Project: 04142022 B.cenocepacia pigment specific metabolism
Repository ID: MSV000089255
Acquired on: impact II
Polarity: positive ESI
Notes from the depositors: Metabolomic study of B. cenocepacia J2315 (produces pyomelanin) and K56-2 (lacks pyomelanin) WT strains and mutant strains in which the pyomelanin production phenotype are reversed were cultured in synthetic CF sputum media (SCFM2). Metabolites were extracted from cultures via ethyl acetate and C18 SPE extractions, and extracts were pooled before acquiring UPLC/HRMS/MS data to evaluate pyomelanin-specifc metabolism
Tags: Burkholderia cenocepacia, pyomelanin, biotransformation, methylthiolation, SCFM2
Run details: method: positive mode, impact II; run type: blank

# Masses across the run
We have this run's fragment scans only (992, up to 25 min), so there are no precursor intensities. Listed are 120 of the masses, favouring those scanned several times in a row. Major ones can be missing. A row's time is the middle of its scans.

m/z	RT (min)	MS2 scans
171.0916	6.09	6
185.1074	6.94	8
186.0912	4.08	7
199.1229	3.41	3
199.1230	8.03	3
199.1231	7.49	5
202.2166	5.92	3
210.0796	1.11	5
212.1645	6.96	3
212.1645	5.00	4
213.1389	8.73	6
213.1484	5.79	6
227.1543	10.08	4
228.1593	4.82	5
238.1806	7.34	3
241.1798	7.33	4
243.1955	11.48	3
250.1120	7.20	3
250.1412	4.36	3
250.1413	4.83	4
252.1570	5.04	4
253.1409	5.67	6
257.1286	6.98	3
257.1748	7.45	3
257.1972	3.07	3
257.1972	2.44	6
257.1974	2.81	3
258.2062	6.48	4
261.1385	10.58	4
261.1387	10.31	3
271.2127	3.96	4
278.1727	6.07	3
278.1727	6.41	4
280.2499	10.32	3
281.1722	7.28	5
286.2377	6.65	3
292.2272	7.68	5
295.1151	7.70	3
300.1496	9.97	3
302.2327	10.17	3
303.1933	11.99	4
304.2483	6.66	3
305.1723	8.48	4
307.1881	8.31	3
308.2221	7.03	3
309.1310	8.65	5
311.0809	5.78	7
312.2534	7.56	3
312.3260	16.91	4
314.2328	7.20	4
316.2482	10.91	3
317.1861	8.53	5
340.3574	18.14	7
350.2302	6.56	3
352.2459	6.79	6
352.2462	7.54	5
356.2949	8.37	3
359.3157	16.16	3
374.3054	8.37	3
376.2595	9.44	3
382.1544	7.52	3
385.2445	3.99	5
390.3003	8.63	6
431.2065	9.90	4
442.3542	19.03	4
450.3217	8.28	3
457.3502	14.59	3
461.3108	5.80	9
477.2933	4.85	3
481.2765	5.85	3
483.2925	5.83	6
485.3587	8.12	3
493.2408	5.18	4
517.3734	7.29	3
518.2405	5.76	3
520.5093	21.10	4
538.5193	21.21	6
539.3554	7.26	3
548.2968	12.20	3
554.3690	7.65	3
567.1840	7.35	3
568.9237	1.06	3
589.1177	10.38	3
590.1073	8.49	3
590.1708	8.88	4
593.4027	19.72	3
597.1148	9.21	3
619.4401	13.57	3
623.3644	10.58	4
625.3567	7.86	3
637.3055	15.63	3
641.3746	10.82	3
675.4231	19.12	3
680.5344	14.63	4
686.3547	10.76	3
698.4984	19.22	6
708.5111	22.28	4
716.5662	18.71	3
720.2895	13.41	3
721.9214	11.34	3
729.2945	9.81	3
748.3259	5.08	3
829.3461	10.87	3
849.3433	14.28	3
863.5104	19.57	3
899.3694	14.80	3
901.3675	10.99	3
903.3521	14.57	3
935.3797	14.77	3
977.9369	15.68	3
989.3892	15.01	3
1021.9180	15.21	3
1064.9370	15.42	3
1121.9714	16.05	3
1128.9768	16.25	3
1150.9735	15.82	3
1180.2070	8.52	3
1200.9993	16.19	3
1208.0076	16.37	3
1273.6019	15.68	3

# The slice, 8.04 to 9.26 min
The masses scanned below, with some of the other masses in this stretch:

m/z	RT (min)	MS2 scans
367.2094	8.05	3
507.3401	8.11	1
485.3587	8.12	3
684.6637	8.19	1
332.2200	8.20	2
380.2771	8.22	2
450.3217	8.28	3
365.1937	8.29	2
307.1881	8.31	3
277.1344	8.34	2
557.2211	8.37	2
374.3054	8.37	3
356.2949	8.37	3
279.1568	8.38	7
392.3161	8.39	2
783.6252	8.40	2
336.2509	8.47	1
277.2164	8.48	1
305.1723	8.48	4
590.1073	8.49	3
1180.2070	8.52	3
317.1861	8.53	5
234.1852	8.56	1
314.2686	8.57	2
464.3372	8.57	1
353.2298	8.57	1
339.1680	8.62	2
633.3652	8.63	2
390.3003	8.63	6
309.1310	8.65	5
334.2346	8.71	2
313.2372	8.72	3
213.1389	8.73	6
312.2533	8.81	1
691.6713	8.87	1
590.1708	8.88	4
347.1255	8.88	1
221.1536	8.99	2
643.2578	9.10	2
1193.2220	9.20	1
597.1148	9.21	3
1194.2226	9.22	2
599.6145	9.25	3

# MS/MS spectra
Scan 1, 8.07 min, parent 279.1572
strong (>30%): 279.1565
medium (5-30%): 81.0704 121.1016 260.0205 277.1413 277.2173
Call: Best ion formula, uncertain: C14H24NaO4+. A better scan would help confirm this.

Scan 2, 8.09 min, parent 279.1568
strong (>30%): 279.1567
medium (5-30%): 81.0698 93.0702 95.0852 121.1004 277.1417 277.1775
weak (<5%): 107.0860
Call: Best ion formula, uncertain: C14H24NaO4+. A better scan would help confirm this.

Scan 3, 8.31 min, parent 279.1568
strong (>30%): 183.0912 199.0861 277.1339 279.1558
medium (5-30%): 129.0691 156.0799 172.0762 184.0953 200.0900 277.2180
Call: Composition C14H24NaO4+; not identified further. A better scan would help confirm this. Much of the strong signal is not assigned to this ion.

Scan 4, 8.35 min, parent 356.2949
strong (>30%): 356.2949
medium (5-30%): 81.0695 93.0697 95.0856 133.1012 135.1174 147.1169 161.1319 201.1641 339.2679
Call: C24H38NO+; most likely C24H41NO3 as [M+H-2H2O]+. No structure assigned.
Peak assignments: 356.2949 C24H38NO+ (precursor); 339.2679 C24H35O+ (NH3 lost); 201.1641 C15H21+ (C9H17NO lost); 161.1319 C12H17+ (C12H21NO lost); 147.1169 C11H15+; 135.1174 C10H15+; 133.1012 C10H13+; 95.0856 C7H11+; 93.0697 C7H9+; 81.0695 C6H9+
Chance of each structure: CC(CCC(N)=O)C1CCC2C3CC(O)C4CC(O)CCC4(C)C3CCC12C as [M+H-2H2O]+ (in silico) (0.08); CC(CCC(N)=O)C1CCC2C3C(O)CC4CC(O)CCC4(C)C3CCC12C as [M+H-2H2O]+ (0.04); CC(CCC(N)=O)C1CCC2C3CC=C4CC(O)CCC4(C)C3CCC12C as [M+H-H2O]+ (0.03); none of these (0.85)

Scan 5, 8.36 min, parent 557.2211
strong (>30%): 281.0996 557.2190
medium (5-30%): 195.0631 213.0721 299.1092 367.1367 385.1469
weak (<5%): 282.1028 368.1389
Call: Likely CC(O)CC(=O)OC(C)CC(=O)OC(C)CC(=O)OC(C)CC(=O)OC(C)CC(=O)OC(C)CC(=O)O (C24H38O13, [M+Na]+).
Peak assignments: 557.2190 C24H38NaO13+ (precursor); 385.1469 C16H26NaO9+ (C8H12O4 lost); 299.1092 C12H20NaO7+; 281.0996 C12H18NaO6+; 213.0721 C8H14NaO5+; 195.0631 C8H12NaO4+
Chance of each structure for C24H38O13 [M+Na]+: CC(O)CC(=O)OC(C)CC(=O)OC(C)CC(=O)OC(C)CC(=O)OC(C)CC(=O)OC(C)CC(=O)O (0.78); none of these (0.22)

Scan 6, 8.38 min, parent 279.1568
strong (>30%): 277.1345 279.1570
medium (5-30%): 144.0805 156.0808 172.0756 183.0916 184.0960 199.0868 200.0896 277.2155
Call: Composition C14H24NaO4+; not identified further. A better scan would help confirm this. Much of the strong signal is not assigned to this ion.

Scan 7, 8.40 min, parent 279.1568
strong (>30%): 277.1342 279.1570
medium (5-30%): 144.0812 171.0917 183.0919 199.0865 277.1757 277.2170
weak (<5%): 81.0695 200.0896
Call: Best ion formula, uncertain: C14H24NaO4+.

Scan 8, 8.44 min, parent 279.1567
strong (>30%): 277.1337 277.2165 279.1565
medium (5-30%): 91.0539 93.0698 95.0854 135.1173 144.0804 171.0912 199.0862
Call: Best ion formula, uncertain: C14H24NaO4+.

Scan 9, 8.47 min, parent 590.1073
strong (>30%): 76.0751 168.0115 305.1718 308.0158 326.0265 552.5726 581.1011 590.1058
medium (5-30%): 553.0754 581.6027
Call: By mass alone: 76.0751 C3H10NO+. No formula scored well. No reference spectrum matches.

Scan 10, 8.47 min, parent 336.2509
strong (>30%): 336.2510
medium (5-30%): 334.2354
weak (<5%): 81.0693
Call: Best ion formula, uncertain: C18H35NNaO3+. A better scan would help confirm this.

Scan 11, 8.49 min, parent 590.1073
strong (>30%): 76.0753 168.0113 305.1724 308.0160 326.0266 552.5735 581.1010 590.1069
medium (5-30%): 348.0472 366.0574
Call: By mass alone: 76.0753 C3H10NO+. No formula scored well. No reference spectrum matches.

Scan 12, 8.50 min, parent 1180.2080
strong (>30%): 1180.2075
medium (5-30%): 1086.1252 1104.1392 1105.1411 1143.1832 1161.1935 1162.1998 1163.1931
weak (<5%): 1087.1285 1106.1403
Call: Tentatively the lipid Cer 80:3;O2 (C80H155NO3, [M+H]+). The selected precursor is its M+1 isotope peak.

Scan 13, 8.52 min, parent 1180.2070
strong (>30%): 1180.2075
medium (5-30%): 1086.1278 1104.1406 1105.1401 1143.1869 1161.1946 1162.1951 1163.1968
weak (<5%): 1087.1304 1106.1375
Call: Best ion formula, uncertain: C80H156NO3+. The selected precursor is its M+1 isotope peak.

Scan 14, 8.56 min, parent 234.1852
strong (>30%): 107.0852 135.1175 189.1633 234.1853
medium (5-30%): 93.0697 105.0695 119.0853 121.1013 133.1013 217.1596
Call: C15H24NO+; most likely C15H23NO as [M+H]+. No structure assigned.
Peak assignments: 234.1853 C15H24NO+ (precursor); 189.1633 C14H21+ (CH3NO lost); 135.1175 C10H15+ (C5H9NO lost); 133.1013 C10H13+ (C5H11NO lost); 121.1013 C9H13+ (C6H11NO lost); 119.0853 C9H11+ (C6H13NO lost); 107.0852 C8H11+ (C7H13NO lost); 105.0695 C8H9+ (C7H15NO lost); 93.0697 C7H9+ (C8H15NO lost)

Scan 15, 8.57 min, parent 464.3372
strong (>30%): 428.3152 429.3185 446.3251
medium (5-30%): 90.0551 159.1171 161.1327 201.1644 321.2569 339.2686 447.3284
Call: C27H46NO5+; most likely C27H45NO5 as [M+H]+. No structure assigned.
Peak assignments: 446.3251 C27H44NO4+ (H2O lost); 428.3152 C27H42NO3+ (2 H2O lost); 321.2569 C24H33+; 201.1644 C15H21+; 161.1327 C12H17+; 159.1171 C12H15+; 90.0551 C3H8NO2+

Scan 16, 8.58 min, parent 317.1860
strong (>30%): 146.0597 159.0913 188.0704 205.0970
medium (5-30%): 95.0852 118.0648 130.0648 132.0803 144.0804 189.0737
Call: Composition C18H25N2O3+; not identified further. Class: Carboxylic acids and derivatives.
Peak assignments: 205.0970 C11H13N2O2+ (C7H12O lost); 188.0704 C11H10NO2+ (C7H15NO lost); 159.0913 C10H11N2+ (C8H14O3 lost); 146.0597 C9H8NO+ (C9H17NO2 lost); 144.0804 C10H10N+ (C8H15NO3 lost); 132.0803 C9H10N+ (C9H15NO3 lost); 130.0648 C9H8N+ (C9H17NO3 lost); 118.0648 C8H8N+ (C10H17NO3 lost); 95.0852 C7H11+

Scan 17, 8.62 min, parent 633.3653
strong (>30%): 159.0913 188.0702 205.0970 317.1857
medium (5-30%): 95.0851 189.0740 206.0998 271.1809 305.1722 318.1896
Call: Composition C36H49N4O6+; not identified further.
Peak assignments: 317.1857 C18H25N2O3+; 305.1722 C16H23N3O3+•; 271.1809 C17H23N2O+; 205.0970 C11H13N2O2+; 188.0702 C11H10NO2+; 159.0913 C10H11N2+; 95.0851 C7H11+

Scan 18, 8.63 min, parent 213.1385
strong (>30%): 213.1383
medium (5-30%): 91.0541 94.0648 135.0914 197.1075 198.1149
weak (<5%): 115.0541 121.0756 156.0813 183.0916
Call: C14H17N2+; most likely C14H16N2 as [M+H]+. No structure assigned.
Peak assignments: 213.1383 C14H17N2+ (precursor); 198.1149 C13H14N2+•; 197.1075 C13H13N2+ (CH4 lost); 183.0916 C12H11N2+ (C2H6 lost); 156.0813 C11H10N+ (C3H7N lost); 135.0914 C8H11N2+ (C6H6 lost); 121.0756 C7H9N2+ (C7H8 lost); 115.0541 C9H7+ (C5H10N2 lost); 94.0648 C6H8N+ (C8H9N lost); 91.0541 C7H7+ (C7H10N2 lost)

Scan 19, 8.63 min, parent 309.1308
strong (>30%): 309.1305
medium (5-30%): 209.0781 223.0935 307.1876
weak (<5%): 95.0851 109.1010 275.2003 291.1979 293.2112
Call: C14H22NaO6+; most likely C14H22O6 as [M+Na]+. No structure assigned.
Peak assignments: 309.1305 C14H22NaO6+ (precursor); 223.0935 C10H16NaO4+ (C4H6O2 lost); 209.0781 C9H14NaO4+ (C5H8O2 lost); 109.1010 C8H13+; 95.0851 C7H11+

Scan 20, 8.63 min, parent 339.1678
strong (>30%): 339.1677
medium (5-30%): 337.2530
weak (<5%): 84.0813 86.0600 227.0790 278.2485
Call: Composition C18H24N2NaO3+; not identified further. Another ion of the same compound would help confirm this.

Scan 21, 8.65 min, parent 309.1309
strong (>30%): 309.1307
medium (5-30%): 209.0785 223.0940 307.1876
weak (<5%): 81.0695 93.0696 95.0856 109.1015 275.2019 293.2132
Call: C14H22NaO6+; most likely C14H22O6 as [M+Na]+. No structure assigned.
Peak assignments: 309.1307 C14H22NaO6+ (precursor); 223.0940 C10H16NaO4+ (C4H6O2 lost); 209.0785 C9H14NaO4+ (C5H8O2 lost); 109.1015 C8H13+; 95.0856 C7H11+; 93.0696 C7H9+; 81.0695 C6H9+

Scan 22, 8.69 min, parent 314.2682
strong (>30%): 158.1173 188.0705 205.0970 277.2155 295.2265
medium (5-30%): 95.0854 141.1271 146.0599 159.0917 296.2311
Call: By mass alone: 158.1173 C8H16NO2+, 141.1271 C9H17O+, 95.0854 C7H11+. No formula scored well. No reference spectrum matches.

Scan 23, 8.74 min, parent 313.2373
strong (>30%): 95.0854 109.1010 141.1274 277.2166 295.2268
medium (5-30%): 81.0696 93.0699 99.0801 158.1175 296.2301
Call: Composition C18H33O4+; not identified further.
Peak assignments: 295.2268 C18H31O3+ (H2O lost); 277.2166 C18H29O2+ (2 H2O lost); 141.1274 C9H17O+ (C9H16O3 lost); 109.1010 C8H13+; 99.0801 C6H11O+; 95.0854 C7H11+; 93.0699 C7H9+; 81.0696 C6H9+

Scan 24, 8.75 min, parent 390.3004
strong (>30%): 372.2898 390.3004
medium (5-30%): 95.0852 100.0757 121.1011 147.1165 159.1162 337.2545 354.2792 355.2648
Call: C24H40NO3+; most likely C24H39NO3 as [M+H]+. No structure assigned. Class: Steroids and steroid derivatives.
Peak assignments: 390.3004 C24H40NO3+ (precursor); 372.2898 C24H38NO2+ (H2O lost); 354.2792 C24H36NO+ (2 H2O lost); 159.1162 C12H15+; 147.1165 C11H15+; 121.1011 C9H13+; 100.0757 C5H10NO+; 95.0852 C7H11+
Chance of each structure for C24H39NO3 [M+H]+: CC(CCC(N)=O)C1CCC2C3C(=O)CC4CC(O)CCC4(C)C3CCC12C (0.13); CC(CCC(N)=O)C1CCC2C3CC(=O)C4CC(O)CCC4(C)C3CCC12C (in silico) (0.11); none of these (0.76)

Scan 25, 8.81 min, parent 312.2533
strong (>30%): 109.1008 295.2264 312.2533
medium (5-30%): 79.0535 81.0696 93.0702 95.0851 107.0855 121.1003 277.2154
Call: Composition C18H34NO3+; not identified further.
Peak assignments: 312.2533 C18H34NO3+ (precursor); 295.2264 C18H31O3+ (NH3 lost); 277.2154 C18H29O2+ (H2O + NH3 lost); 121.1003 C9H13+ (C9H21NO3 lost); 109.1008 C8H13+; 107.0855 C8H11+; 95.0851 C7H11+; 93.0702 C7H9+; 81.0696 C6H9+; 79.0535 C6H7+

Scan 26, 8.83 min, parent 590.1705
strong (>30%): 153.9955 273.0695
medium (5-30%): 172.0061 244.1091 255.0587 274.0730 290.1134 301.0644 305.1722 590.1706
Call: Best ion formula, uncertain: C29H28N5O7S+.
Peak assignments: 590.1706 C29H28N5O7S+ (precursor); 290.1134 C14H16N3O4+; 255.0587 C14H11N2OS+; 172.0061 C6H6NO3S+; 153.9955 C6H4NO2S+

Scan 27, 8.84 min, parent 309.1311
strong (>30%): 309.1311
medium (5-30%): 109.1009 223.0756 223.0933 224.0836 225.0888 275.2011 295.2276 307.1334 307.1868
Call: Best ion formula, uncertain: C14H22NaO6+. A better scan would help confirm this.

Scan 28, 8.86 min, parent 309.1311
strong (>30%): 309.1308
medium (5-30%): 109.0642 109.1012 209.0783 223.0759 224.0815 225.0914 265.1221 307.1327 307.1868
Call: Best ion formula, uncertain: C14H22NaO6+. A better scan would help confirm this.

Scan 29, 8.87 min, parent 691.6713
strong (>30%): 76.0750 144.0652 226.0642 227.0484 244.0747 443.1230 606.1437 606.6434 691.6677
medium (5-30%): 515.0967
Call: By mass alone: 144.0652 C6H10NO3+. No formula scored well. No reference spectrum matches.

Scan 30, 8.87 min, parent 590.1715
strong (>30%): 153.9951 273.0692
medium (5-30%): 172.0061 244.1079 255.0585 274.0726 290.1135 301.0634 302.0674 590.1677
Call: Best ion formula, uncertain: C29H28N5O7S+.
Peak assignments: 590.1677 C29H28N5O7S+ (precursor); 290.1135 C14H16N3O4+; 255.0585 C14H11N2OS+; 244.1079 C13H14N3O2+; 172.0061 C6H6NO3S+; 153.9951 C6H4NO2S+

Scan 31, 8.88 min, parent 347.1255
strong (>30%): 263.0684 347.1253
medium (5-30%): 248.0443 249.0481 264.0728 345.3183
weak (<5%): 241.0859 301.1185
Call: Best ion formula, uncertain: C20H20NaO4+.

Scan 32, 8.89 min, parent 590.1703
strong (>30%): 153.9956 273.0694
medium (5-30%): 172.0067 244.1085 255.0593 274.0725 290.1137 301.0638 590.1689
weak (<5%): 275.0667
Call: Best ion formula, uncertain: C29H28N5O7S+.
Peak assignments: 590.1689 C29H28N5O7S+ (precursor); 290.1137 C14H16N3O4+; 255.0593 C8H9N5O5+•; 172.0067 C6H6NO3S+; 153.9956 C6H4NO2S+

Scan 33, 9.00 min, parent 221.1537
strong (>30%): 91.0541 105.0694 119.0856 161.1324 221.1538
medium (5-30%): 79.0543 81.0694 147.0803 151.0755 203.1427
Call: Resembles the [M+H-H2O]+ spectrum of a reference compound (CC(=CCCC1(C)C2CCC(C2)C1(C)O)C(=O)O, m/z 235.1693); the precursor differs by -CH2. Ion formula C14H21O2+. The scaffold is a hypothesis.
Peak assignments: 221.1538 C14H21O2+ (precursor); 203.1427 C14H19O+ (H2O lost); 161.1324 C12H17+ (C2H4O2 lost); 151.0755 C9H11O2+ (C5H10 lost); 147.0803 C10H11O+ (C4H10O lost); 119.0856 C9H11+ (C5H10O2 lost); 105.0694 C8H9+ (C6H12O2 lost); 91.0541 C7H7+ (C7H14O2 lost); 81.0694 C6H9+ (C8H12O2 lost); 79.0543 C6H7+ (C8H14O2 lost)

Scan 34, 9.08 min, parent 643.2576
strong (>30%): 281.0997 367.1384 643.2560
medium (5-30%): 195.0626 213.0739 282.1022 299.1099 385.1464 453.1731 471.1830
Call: Likely CC(O)CC(=O)OC(C)CC(=O)OC(C)CC(=O)OC(C)CC(=O)OC(C)CC(=O)OC(C)CC(=O)OC(C)CC(=O)O (C28H44O15, [M+Na]+).
Peak assignments: 643.2560 C28H44NaO15+ (precursor); 471.1830 C20H32NaO11+ (C8H12O4 lost); 453.1731 C20H30NaO10+ (C8H14O5 lost); 385.1464 C16H26NaO9+; 367.1384 C18H23O8+; 299.1099 C12H20NaO7+; 281.0997 C12H18NaO6+; 195.0626 C8H12NaO4+
Chance of each structure for C28H44O15 [M+Na]+: CC(O)CC(=O)OC(C)CC(=O)OC(C)CC(=O)OC(C)CC(=O)OC(C)CC(=O)OC(C)CC(=O)OC(C)CC(=O)O (0.80); none of these (0.20)

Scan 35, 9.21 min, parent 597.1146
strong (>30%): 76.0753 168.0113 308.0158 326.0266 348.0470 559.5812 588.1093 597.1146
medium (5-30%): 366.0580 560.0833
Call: Ion C18H20F3N8O12+; neutral C18H19F3N8O12, RDBE 12; structure open.
Peak assignments: 597.1146 C18H20F3N8O12+ (precursor); 560.0833 C18H15F3N8O10+•; 76.0753 C3H10NO+

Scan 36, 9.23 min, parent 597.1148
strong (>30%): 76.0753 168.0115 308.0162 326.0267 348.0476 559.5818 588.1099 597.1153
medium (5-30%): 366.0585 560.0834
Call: By mass alone: 76.0753 C3H10NO+. No formula scored well. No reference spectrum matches.

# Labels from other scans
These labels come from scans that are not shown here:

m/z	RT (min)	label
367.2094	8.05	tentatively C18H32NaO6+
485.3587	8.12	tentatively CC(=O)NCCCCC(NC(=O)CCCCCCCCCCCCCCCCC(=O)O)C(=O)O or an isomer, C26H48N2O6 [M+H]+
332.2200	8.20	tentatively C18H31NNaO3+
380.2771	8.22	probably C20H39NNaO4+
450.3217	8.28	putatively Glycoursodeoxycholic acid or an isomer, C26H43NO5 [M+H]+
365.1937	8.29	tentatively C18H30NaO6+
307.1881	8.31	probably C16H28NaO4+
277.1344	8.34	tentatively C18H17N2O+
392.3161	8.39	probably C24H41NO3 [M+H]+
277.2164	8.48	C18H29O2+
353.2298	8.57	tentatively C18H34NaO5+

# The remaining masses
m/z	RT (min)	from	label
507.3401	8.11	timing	probably [M+Na]+ of the molecule that gives 485.3587 (C26H48N2O6)
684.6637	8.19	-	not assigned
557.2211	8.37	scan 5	likely CC(O)CC(=O)OC(C)CC(=O)OC(C)CC(=O)OC(C)CC(=O)OC(C)CC(=O)OC(C)CC(=O)O, C24H38O13 [M+Na]+, usually a lab contaminant
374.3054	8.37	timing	probably [M+H-H2O]+ of the molecule that gives 392.3161 (C24H41NO3)
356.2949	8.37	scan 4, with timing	probably [M+H-2H2O]+ of the molecule that gives 392.3161 (C24H41NO3)
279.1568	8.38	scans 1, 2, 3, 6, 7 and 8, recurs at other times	tentatively C14H24NaO4+ (perhaps background, or a peak's tail)
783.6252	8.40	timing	probably [2M+H]+ of the molecule that gives 392.3161 (C24H41NO3)
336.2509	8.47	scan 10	tentatively C18H35NNaO3+
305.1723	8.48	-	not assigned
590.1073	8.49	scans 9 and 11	not assigned
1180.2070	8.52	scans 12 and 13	perhaps an isotope peak of C80H156NO3+
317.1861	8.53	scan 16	C18H25N2O3+
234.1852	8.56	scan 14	probably C15H23NO [M+H]+
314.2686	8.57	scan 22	not assigned
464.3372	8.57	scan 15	probably C27H45NO5 [M+H]+
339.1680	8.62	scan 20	probably C18H24N2NaO3+
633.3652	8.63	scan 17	C36H49N4O6+
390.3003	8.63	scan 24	probably C24H39NO3 [M+H]+
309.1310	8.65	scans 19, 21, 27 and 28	probably C14H22O6 [M+Na]+
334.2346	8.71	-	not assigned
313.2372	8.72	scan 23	C18H33O4+
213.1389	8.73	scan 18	probably C14H16N2 [M+H]+
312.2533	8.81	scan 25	C18H34NO3+
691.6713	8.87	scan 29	not assigned
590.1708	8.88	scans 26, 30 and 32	tentatively C29H28N5O7S+
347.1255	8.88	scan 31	tentatively C20H20NaO4+
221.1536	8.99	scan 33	C14H21O2+
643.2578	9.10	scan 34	likely CC(O)CC(=O)OC(C)CC(=O)OC(C)CC(=O)OC(C)CC(=O)OC(C)CC(=O)OC(C)CC(=O)OC(C)CC(=O)O, C28H44O15 [M+Na]+, usually a lab contaminant
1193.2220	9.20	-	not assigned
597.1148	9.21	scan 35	C18H20F3N8O12+
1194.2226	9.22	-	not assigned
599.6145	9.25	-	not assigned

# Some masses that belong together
- At 8.12 min, 2 masses probably come from one molecule, tentatively CC(=O)NCCCCC(NC(=O)CCCCCCCCCCCCCCCCC(=O)O)C(=O)O or an isomer (C26H48N2O6): 485.3587 [M+H]+ and 507.3401 [M+Na]+.
- At 8.39 min, 4 masses probably come from one molecule, C24H41NO3: 392.3161 [M+H]+, 374.3054 [M+H-H2O]+, 356.2949 [M+H-2H2O]+ and 783.6252 [2M+H]+.